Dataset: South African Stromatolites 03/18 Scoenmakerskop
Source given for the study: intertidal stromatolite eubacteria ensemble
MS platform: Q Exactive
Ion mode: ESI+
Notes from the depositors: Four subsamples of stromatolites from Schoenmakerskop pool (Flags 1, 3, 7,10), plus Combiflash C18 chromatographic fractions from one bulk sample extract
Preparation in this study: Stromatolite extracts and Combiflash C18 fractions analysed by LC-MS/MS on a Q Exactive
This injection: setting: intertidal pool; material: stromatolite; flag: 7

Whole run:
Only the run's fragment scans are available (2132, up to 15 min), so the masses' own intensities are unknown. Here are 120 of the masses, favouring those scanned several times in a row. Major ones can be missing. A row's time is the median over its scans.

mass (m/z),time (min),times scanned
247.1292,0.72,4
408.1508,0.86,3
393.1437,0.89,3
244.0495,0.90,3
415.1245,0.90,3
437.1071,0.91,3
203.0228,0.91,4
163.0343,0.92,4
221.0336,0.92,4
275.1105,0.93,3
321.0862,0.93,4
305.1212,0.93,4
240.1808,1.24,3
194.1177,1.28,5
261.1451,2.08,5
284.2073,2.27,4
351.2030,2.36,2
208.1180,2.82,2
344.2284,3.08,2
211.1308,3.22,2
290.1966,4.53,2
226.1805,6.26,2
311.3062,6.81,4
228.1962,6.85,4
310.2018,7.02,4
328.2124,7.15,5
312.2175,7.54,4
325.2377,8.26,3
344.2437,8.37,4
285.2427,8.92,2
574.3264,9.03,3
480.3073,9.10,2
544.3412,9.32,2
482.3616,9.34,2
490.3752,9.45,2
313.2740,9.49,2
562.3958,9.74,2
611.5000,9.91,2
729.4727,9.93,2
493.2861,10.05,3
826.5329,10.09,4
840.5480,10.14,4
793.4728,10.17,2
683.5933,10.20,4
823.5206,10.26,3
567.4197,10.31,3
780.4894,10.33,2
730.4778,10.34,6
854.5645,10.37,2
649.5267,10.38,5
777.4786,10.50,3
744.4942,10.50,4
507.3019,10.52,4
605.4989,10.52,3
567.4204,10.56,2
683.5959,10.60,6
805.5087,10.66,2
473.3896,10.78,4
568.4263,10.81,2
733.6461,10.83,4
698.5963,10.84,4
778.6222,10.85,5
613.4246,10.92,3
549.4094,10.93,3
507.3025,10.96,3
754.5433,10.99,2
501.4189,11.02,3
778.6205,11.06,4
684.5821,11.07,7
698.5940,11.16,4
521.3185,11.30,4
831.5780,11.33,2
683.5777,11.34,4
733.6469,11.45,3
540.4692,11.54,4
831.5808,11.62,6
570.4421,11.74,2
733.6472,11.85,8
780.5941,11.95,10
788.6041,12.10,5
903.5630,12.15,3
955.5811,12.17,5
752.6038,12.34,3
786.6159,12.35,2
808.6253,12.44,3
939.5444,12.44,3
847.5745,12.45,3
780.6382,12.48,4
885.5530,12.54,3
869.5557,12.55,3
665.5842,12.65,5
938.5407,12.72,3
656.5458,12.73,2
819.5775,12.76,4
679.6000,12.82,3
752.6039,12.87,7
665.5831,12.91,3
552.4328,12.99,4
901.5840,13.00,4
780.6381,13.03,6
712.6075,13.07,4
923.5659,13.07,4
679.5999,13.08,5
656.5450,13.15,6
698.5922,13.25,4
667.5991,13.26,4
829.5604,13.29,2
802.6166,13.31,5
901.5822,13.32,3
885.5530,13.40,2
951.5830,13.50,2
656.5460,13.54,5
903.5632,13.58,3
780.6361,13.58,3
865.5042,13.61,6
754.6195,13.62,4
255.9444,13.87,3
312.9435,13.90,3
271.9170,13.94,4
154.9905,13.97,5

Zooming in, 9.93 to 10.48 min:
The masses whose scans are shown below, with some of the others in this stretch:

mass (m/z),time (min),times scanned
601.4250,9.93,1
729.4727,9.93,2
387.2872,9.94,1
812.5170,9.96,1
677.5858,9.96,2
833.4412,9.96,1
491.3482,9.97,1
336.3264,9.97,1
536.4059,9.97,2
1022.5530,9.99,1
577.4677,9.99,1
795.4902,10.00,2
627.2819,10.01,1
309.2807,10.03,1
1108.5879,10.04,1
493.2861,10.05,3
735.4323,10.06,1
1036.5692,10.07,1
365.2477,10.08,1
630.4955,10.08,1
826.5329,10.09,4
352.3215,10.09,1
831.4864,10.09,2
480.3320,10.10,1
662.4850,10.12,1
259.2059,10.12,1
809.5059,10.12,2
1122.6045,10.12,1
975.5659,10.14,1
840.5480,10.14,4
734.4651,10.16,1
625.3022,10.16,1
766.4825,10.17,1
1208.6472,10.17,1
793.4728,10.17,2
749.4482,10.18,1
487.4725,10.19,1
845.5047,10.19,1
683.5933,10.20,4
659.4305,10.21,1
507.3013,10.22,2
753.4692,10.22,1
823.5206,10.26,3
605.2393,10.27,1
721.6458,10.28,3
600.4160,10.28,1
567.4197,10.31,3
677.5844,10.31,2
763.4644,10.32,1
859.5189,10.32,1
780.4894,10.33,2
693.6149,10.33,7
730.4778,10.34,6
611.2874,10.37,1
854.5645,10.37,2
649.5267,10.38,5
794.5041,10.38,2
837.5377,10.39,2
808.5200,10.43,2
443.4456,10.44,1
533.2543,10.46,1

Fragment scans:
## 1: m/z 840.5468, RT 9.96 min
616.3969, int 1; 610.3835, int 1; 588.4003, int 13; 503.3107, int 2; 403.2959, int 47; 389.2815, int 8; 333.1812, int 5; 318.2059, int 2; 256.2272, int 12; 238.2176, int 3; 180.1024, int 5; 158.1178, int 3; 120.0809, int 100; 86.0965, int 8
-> Tentative composition C46H74N5O9+.
Peak assignments: 588.4003 C33H54N3O6+; 403.2959 C24H39N2O3+; 389.2815 C23H37N2O3+; 333.1812 C18H25N2O4+; 256.2272 C15H30NO2+; 180.1024 C10H14NO2+; 120.0809 C8H10N+; 86.0965 C5H12N+

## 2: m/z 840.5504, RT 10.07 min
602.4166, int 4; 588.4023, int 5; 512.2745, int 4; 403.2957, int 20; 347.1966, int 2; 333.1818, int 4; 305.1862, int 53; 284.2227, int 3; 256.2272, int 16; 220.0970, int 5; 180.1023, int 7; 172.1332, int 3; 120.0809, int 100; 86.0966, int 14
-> Tentative composition C46H74N5O9+.
Peak assignments: 602.4166 C34H56N3O6+; 588.4023 C33H54N3O6+; 403.2957 C24H39N2O3+; 305.1862 C17H25N2O3+; 256.2272 C15H30NO2+; 220.0970 C12H14NO3+; 180.1023 C10H14NO2+; 120.0809 C8H10N+; 86.0966 C5H12N+

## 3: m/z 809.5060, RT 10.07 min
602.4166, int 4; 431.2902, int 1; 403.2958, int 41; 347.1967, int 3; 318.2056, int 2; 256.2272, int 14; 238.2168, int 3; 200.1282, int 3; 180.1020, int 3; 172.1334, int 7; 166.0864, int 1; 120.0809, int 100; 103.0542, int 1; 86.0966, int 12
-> Low-mass fragments fit 172.1334 C9H18NO2+, 120.0809 C8H10N+, 86.0966 C5H12N+. No confident formula. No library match.

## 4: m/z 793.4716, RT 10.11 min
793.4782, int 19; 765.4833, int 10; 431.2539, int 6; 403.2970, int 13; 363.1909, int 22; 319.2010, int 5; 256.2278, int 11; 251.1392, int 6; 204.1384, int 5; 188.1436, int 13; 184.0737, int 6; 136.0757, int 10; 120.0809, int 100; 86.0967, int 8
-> Likely formula C44H64N4O9 ([M+H]+, ion C44H65N4O9+). This scan alone may not settle the call.
Peak assignments: 793.4782 C44H65N4O9+ (precursor); 765.4833 C43H65N4O8+; 431.2539 C24H35N2O5+; 403.2970 C24H39N2O3+; 363.1909 C19H27N2O5+; 319.2010 C18H27N2O3+; 256.2278 C15H30NO2+; 251.1392 C13H19N2O3+; 204.1384 C13H18NO+; 188.1436 C13H18N+; 136.0757 C8H10NO+; 120.0809 C8H10N+; 86.0967 C5H12N+

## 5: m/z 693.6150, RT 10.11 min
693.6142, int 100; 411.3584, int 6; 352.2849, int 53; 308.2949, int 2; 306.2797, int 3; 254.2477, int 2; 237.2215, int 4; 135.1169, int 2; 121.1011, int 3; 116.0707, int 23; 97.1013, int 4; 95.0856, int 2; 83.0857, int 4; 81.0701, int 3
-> Likely formula C42H80N2O5 ([M+H]+, ion C42H81N2O5+). Class: Carboxylic acids and derivatives. This scan alone may not settle the call.
Chance of each structure for C42H80N2O5 [M+H]+: CCCCCCCCC=CCCCCCCCC(=O)OC(CCCCCCCCCC)CCCCCCCC(=O)NC(CCCN)C(=O)O 0.10; CCCCCCCCC=CCCCCCCCC(=O)OC(CCCCCCCCCCCCCCCC)CC(=O)NC(CCCN)C(=O)O (in silico) 0.05; CCCCCCCCCCCCCCCC(CC(=O)NC(CCCN)C(=O)O)OC(=O)CCCCCCCCCC1CC1CCCCCC 0.03; other 0.82
Peak assignments: 693.6142 C42H81N2O5+ (precursor); 411.3584 C24H47N2O3+; 352.2849 C21H38NO3+; 306.2797 C20H36NO+; 237.2215 C16H29O+; 121.1011 C9H13+; 116.0707 C5H10NO2+; 97.1013 C7H13+; 95.0856 C7H11+; 83.0857 C6H11+; 81.0701 C6H9+

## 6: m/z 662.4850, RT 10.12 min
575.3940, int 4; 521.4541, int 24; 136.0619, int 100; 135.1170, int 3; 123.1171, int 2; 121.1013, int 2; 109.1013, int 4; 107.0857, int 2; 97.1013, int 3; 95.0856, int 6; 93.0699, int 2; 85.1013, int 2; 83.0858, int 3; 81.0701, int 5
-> Low-mass fragments fit 136.0619 C5H6N5+, 95.0856 C7H11+, 81.0701 C6H9+. Formula candidates: C36H64N5O6+, score 0.20. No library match.

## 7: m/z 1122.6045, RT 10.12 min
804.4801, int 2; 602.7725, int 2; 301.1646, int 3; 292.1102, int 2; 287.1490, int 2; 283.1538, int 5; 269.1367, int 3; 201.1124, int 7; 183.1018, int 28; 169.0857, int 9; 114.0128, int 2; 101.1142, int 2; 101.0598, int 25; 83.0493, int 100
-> Low-mass fragments fit 101.0598 C5H9O2+, 83.0493 C5H7O+. No confident formula. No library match.

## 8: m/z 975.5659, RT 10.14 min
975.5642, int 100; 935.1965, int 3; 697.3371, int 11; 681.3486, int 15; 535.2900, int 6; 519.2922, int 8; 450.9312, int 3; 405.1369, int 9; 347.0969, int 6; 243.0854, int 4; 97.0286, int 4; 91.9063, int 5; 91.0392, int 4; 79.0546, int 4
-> Low-mass fragments fit 97.0286 C5H5O2+, 91.0392 C3H7O3+, 79.0546 C6H7+. No confident formula. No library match.

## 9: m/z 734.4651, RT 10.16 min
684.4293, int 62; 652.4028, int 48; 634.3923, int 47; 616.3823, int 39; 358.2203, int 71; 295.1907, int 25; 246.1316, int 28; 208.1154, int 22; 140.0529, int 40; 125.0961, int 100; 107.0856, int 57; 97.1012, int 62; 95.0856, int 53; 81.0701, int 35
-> Low-mass fragments fit 125.0961 C8H13O+, 107.0856 C8H11+, 97.1012 C7H13+, 95.0856 C7H11+, 81.0701 C6H9+. No confident formula. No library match.

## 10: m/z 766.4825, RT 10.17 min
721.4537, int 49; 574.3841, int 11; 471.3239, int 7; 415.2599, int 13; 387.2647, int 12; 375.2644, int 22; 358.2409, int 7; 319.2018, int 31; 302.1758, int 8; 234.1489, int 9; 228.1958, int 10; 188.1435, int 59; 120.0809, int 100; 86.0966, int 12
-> Low-mass fragments fit 120.0809 C8H10N+, 86.0966 C5H12N+. No confident formula. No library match.

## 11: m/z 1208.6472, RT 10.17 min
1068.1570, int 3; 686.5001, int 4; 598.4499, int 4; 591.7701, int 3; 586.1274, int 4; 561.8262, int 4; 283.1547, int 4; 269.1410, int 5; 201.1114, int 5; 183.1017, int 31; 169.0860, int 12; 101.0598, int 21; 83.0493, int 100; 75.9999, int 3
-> Low-mass fragments fit 101.0598 C5H9O2+, 83.0493 C5H7O+. No confident formula. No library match.

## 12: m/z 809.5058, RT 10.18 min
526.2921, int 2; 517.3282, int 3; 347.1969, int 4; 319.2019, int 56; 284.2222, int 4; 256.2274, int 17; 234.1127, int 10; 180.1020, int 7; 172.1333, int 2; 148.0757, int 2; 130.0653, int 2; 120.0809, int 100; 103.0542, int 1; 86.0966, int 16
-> Low-mass fragments fit 120.0809 C8H10N+, 86.0966 C5H12N+. No confident formula. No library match.

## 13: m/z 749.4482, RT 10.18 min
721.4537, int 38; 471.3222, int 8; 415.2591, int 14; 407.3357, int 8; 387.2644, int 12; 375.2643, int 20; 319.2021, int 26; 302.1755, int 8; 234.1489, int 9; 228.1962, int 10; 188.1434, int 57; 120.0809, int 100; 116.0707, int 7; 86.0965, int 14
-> Precursor loses CO to 721.4537. Low-mass fragments fit 120.0809 C8H10N+, 116.0707 C5H10NO2+, 86.0965 C5H12N+. No confident formula. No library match.

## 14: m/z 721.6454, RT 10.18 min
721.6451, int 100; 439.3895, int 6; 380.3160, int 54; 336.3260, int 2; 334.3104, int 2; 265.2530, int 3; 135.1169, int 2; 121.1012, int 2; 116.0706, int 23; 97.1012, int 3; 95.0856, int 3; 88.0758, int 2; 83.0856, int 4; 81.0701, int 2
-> Formula candidates: C44H85N2O5+, score 0.54. If C44H85N2O5+: assigned product ions: 439.3895 C26H51N2O3+, 380.3160 C23H42NO3+, 334.3104 C22H40NO+, 265.2530 C18H33O+, 121.1012 C9H13+, 116.0706 C5H10NO2+, 97.1012 C7H13+, 95.0856 C7H11+, 83.0856 C6H11+, 81.0701 C6H9+. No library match.

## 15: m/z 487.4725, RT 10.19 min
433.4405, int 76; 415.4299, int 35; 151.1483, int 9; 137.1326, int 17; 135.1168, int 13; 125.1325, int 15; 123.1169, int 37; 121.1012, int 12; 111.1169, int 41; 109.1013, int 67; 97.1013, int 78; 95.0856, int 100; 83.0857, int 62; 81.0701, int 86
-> Tentatively triacontane-1,3,27,29-tetrol, CC(O)CC(O)CCCCCCCCCCCCCCCCCCCCCCCC(O)CCO or a related isomer (C30H62O4, [M+H]+). Class: Fatty Acyls.
Chance of each structure for C30H62O4 [M+H]+: triacontane-1,3,27,29-tetrol, CC(O)CC(O)CCCCCCCCCCCCCCCCCCCCCCCC(O)CCO 0.14; other 0.86
Peak assignments: 433.4405 C30H57O+; 415.4299 C30H55+; 151.1483 C11H19+; 137.1326 C10H17+; 135.1168 C10H15+; 125.1325 C9H17+; 123.1169 C9H15+; 121.1012 C9H13+; 111.1169 C8H15+; 109.1013 C8H13+; 97.1013 C7H13+; 95.0856 C7H11+; 83.0857 C6H11+; 81.0701 C6H9+

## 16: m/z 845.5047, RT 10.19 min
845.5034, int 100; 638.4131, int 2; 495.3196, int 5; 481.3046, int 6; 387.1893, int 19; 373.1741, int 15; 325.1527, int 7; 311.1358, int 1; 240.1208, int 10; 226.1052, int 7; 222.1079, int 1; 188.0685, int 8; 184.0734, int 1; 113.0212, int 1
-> Tentative composition C46H70N4NaO9+. Another ion of the same compound would help confirm this.
Peak assignments: 845.5034 C46H70N4NaO9+ (precursor); 638.4131 C35H57N3NaO6+; 373.1741 C18H26N2NaO5+; 325.1527 C17H22N2NaO3+; 240.1208 C10H19NNaO4+; 226.1052 C9H17NNaO4+; 222.1079 C7H16N3O5+; 188.0685 C9H11NNaO2+

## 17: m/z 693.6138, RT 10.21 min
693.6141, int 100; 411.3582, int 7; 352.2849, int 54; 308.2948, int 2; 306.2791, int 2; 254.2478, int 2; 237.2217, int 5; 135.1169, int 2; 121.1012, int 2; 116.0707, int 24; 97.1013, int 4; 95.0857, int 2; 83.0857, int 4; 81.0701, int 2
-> Likely formula C42H80N2O5 ([M+H]+, ion C42H81N2O5+). Class: Carboxylic acids and derivatives. This scan alone may not settle the call.
Chance of each structure for C42H80N2O5 [M+H]+: CCCCCCCCC=CCCCCCCCC(=O)OC(CCCCCCCCCC)CCCCCCCC(=O)NC(CCCN)C(=O)O 0.12; CCCCCCCCC=CCCCCCCCC(=O)OC(CCCCCCCCCCCCCCCC)CC(=O)NC(CCCN)C(=O)O (in silico) 0.05; CCCCCCCCCCCCCCCC(CC(=O)NC(CCCN)C(=O)O)OC(=O)CCCCCCCCCC1CC1CCCCCC 0.04; other 0.79
Peak assignments: 693.6141 C42H81N2O5+ (precursor); 411.3582 C24H47N2O3+; 352.2849 C21H38NO3+; 306.2791 C20H36NO+; 237.2217 C16H29O+; 121.1012 C9H13+; 116.0707 C5H10NO2+; 97.1013 C7H13+; 95.0857 C7H11+; 83.0857 C6H11+

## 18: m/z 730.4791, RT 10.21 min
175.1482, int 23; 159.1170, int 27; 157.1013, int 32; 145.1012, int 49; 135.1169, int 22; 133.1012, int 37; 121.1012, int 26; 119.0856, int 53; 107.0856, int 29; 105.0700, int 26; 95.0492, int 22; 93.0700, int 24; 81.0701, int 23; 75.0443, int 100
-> Low-mass fragments fit 159.1170 C12H15+, 157.1013 C12H13+, 145.1012 C11H13+, 135.1169 C10H15+, 133.1012 C10H13+, 121.1012 C9H13+, 119.0856 C9H11+, 107.0856 C8H11+, 105.0700 C8H9+, 95.0492 C6H7O+, 93.0700 C7H9+, 81.0701 C6H9+, 75.0443 C3H7O2+. Formula candidates: C42H69NO7P+, score 0.12. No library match.

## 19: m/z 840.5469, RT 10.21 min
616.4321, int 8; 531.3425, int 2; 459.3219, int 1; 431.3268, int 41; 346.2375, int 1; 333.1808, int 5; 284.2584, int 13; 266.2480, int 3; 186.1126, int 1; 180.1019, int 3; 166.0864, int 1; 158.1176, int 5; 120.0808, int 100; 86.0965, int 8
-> Tentative composition C46H74N5O9+.
Peak assignments: 616.4321 C35H58N3O6+; 431.3268 C26H43N2O3+; 333.1808 C18H25N2O4+; 284.2584 C17H34NO2+; 158.1176 C8H16NO2+; 120.0808 C8H10N+; 86.0965 C5H12N+

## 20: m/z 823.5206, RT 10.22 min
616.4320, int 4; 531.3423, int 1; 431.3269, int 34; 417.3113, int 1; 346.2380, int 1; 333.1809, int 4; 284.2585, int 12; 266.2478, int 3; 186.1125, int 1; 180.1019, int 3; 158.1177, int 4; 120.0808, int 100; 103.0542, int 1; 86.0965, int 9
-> Tentative composition C46H71N4O9+. Another ion of the same compound would help confirm this.
Peak assignments: 616.4320 C35H58N3O6+; 431.3269 C26H43N2O3+; 284.2585 C17H34NO2+; 158.1177 C8H16NO2+; 120.0808 C8H10N+; 86.0965 C5H12N+

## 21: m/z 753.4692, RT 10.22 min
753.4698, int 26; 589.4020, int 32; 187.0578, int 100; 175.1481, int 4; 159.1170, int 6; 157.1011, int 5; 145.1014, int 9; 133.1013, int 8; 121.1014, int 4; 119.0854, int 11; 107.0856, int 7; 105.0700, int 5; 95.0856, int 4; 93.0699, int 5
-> Likely formula C46H66O7 ([M+Na]+, ion C46H66NaO7+). Class: Prenol lipids.
Peak assignments: 753.4698 C46H66NaO7+ (precursor); 589.4020 C40H54NaO2+; 187.0578 C6H12NaO5+; 175.1481 C13H19+; 159.1170 C12H15+; 157.1011 C12H13+; 145.1014 C11H13+; 133.1013 C10H13+; 119.0854 C9H11+; 107.0856 C8H11+; 105.0700 C8H9+; 95.0856 C7H11+; 93.0699 C7H9+

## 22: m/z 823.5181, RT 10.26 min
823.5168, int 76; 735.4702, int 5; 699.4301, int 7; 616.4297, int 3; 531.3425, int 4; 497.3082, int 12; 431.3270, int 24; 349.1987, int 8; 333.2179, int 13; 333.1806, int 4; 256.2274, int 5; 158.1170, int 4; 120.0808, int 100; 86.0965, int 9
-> Low-mass fragments fit 120.0808 C8H10N+, 86.0965 C5H12N+. No confident formula. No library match.

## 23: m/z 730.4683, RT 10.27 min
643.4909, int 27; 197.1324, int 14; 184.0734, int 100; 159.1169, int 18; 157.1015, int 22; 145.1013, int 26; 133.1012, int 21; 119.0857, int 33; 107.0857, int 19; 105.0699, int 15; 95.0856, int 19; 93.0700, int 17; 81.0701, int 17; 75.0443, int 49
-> Low-mass fragments fit 159.1169 C12H15+, 157.1015 C12H13+, 145.1013 C11H13+, 133.1012 C10H13+, 119.0857 C9H11+, 107.0857 C8H11+, 105.0699 C8H9+, 95.0856 C7H11+, 93.0700 C7H9+, 81.0701 C6H9+, 75.0443 C3H7O2+. Formula candidates: C45H64NO7+, score 0.35. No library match.

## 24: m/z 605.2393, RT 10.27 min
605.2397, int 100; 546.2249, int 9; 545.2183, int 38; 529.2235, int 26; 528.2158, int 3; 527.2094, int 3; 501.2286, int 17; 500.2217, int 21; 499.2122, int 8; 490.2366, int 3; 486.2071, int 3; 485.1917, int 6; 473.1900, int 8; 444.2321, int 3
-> Likely formula C35H32N4O6 ([M+H]+, ion C35H33N4O6+). Class: Tetrapyrroles and derivatives.
Peak assignments: 605.2397 C35H33N4O6+ (precursor); 546.2249 C33H30N4O4+•; 545.2183 C33H29N4O4+; 529.2235 C33H29N4O3+; 527.2094 C33H27N4O3+; 500.2217 C34H30NO3+; 486.2071 C33H28NO3+; 473.1900 C34H23N3+•; 444.2321 C32H30NO+

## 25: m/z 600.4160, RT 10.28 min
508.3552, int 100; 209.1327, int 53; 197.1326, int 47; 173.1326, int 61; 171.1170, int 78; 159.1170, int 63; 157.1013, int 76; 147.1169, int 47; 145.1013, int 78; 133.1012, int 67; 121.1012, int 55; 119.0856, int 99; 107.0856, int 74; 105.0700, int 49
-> Tentative composition C40H55O4+. What was isolated is the M+1 isotope of that ion.

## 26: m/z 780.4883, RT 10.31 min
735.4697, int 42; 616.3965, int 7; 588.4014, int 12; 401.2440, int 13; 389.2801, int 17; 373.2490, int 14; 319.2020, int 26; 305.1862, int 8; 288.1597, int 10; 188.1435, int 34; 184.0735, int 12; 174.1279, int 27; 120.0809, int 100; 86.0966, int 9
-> Likely formula C43H62N4O8 ([M+NH4]+, ion C43H66N5O8+).
Peak assignments: 735.4697 C42H63N4O7+; 616.3965 C34H54N3O7+; 588.4014 C33H54N3O6+; 401.2440 C23H33N2O4+; 389.2801 C23H37N2O3+; 373.2490 C22H33N2O3+; 319.2020 C18H27N2O3+; 305.1862 C17H25N2O3+; 288.1597 C17H22NO3+; 188.1435 C13H18N+; 174.1279 C12H16N+; 120.0809 C8H10N+; 86.0966 C5H12N+

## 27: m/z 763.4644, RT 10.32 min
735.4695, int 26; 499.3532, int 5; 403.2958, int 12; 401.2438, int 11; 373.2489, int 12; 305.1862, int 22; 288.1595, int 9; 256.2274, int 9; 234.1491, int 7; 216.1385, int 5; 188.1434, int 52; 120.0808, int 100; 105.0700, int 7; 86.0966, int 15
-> Elutes with scan 26, and together they fit one molecule, C43H62N4O8, as [M+NH4]+ there and [M+H]+ here. So this ion is probably C43H63N4O8+.
Peak assignments: 735.4695 C42H63N4O7+; 499.3532 C30H47N2O4+; 403.2958 C24H39N2O3+; 401.2438 C23H33N2O4+; 373.2489 C22H33N2O3+; 305.1862 C17H25N2O3+; 288.1595 C17H22NO3+; 256.2274 C15H30NO2+; 234.1491 C14H20NO2+; 216.1385 C14H18NO+; 188.1434 C13H18N+; 120.0808 C8H10N+; 105.0700 C8H9+; 86.0966 C5H12N+

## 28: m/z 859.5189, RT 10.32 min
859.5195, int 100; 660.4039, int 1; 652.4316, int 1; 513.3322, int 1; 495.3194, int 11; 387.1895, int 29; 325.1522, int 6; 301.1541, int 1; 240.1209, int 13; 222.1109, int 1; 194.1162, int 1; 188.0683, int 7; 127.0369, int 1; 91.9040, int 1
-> Likely formula C47H72N4O9 ([M+Na]+, ion C47H72N4NaO9+). Class: Carboxylic acids and derivatives. Another ion of the same compound would help confirm this.
Peak assignments: 859.5195 C47H72N4NaO9+ (precursor); 240.1209 C10H19NNaO4+; 188.0683 C9H11NNaO2+

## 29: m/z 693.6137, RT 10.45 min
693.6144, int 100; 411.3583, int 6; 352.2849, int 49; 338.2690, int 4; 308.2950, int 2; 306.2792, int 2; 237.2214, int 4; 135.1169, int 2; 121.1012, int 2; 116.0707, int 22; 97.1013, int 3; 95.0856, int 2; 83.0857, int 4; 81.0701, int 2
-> Likely formula C42H80N2O5 ([M+H]+, ion C42H81N2O5+). Class: Carboxylic acids and derivatives. This scan alone may not settle the call.
Chance of each structure for C42H80N2O5 [M+H]+: CCCCCCCCC=CCCCCCCCC(=O)OC(CCCCCCCCCC)CCCCCCCC(=O)NC(CCCN)C(=O)O 0.12; CCCCCCCCC=CCCCCCCCC(=O)OC(CCCCCCCCCCCCCCCC)CC(=O)NC(CCCN)C(=O)O (in silico) 0.05; CCCCCCCCCCCCCCCC(CC(=O)NC(CCCN)C(=O)O)OC(=O)CCCCCCCCCC1CC1CCCCCC 0.04; other 0.79
Peak assignments: 693.6144 C42H81N2O5+ (precursor); 411.3583 C24H47N2O3+; 352.2849 C21H38NO3+; 338.2690 C20H36NO3+; 308.2950 C20H38NO+; 306.2792 C20H36NO+; 237.2214 C16H29O+; 121.1012 C9H13+; 116.0707 C5H10NO2+; 97.1013 C7H13+; 95.0856 C7H11+; 83.0857 C6H11+; 81.0701 C6H9+

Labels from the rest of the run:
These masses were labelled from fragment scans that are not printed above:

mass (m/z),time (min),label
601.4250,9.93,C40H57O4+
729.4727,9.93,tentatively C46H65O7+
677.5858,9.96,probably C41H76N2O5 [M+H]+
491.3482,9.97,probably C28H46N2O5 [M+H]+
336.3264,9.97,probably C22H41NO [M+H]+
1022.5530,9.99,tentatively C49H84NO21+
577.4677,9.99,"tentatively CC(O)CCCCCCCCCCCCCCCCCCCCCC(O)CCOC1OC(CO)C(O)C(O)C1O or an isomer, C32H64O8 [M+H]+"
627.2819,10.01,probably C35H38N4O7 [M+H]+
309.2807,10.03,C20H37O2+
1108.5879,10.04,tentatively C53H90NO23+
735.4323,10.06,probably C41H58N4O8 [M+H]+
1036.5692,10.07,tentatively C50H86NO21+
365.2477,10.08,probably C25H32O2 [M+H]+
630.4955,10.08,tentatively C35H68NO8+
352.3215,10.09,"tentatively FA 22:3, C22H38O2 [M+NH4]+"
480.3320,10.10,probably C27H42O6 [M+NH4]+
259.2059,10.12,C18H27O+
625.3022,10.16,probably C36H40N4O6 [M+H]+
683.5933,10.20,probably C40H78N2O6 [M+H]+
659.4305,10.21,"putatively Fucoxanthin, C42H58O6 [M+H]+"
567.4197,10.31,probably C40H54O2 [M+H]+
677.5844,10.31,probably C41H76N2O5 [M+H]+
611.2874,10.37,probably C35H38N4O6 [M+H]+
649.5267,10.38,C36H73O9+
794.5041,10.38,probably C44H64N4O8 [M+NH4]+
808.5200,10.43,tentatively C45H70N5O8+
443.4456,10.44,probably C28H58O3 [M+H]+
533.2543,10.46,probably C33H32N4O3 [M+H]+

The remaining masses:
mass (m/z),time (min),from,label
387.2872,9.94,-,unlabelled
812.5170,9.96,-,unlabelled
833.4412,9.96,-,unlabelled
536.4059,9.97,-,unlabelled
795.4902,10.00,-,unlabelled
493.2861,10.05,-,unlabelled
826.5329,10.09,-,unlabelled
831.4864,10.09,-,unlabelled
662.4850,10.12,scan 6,unlabelled
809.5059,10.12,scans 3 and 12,unlabelled
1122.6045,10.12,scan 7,unlabelled
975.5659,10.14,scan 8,unlabelled
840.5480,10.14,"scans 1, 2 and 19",tentatively C46H74N5O9+
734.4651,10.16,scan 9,unlabelled
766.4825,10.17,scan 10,unlabelled
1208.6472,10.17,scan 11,unlabelled
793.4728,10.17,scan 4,probably C44H64N4O9 [M+H]+
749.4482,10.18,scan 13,unlabelled
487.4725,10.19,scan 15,"tentatively triacontane-1,3,27,29-tetrol or an isomer, C30H62O4 [M+H]+"
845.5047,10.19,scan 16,tentatively C46H70N4NaO9+
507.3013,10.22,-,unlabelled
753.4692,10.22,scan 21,probably C46H66O7 [M+Na]+
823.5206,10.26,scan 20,tentatively C46H71N4O9+
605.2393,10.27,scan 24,probably C35H32N4O6 [M+H]+
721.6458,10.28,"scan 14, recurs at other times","unlabelled (perhaps background, or a peak's tail)"
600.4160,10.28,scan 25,perhaps an isotope peak of C40H55O4+
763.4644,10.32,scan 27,probably C43H62N4O8 [M+H]+
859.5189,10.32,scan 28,probably C47H72N4O9 [M+Na]+
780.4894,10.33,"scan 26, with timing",probably [M+NH4]+ of the molecule that gives 763.4644 (C43H62N4O8)
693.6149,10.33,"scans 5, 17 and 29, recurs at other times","probably C42H80N2O5 [M+H]+ (perhaps background, or a peak's tail)"
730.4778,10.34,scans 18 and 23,unlabelled
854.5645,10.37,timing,probably [M+NH4]+ of the molecule that gives 859.5189 (C47H72N4O9)
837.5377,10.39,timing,probably [M+H]+ of the molecule that gives 859.5189 (C47H72N4O9)

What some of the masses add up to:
- At 10.32 min, 2 masses probably come from one molecule, C43H62N4O8: 763.4644 [M+H]+ and 780.4894 [M+NH4]+.
- At 10.32 min, 3 masses probably come from one molecule, C47H72N4O9: 859.5189 [M+Na]+, 837.5377 [M+H]+ and 854.5645 [M+NH4]+.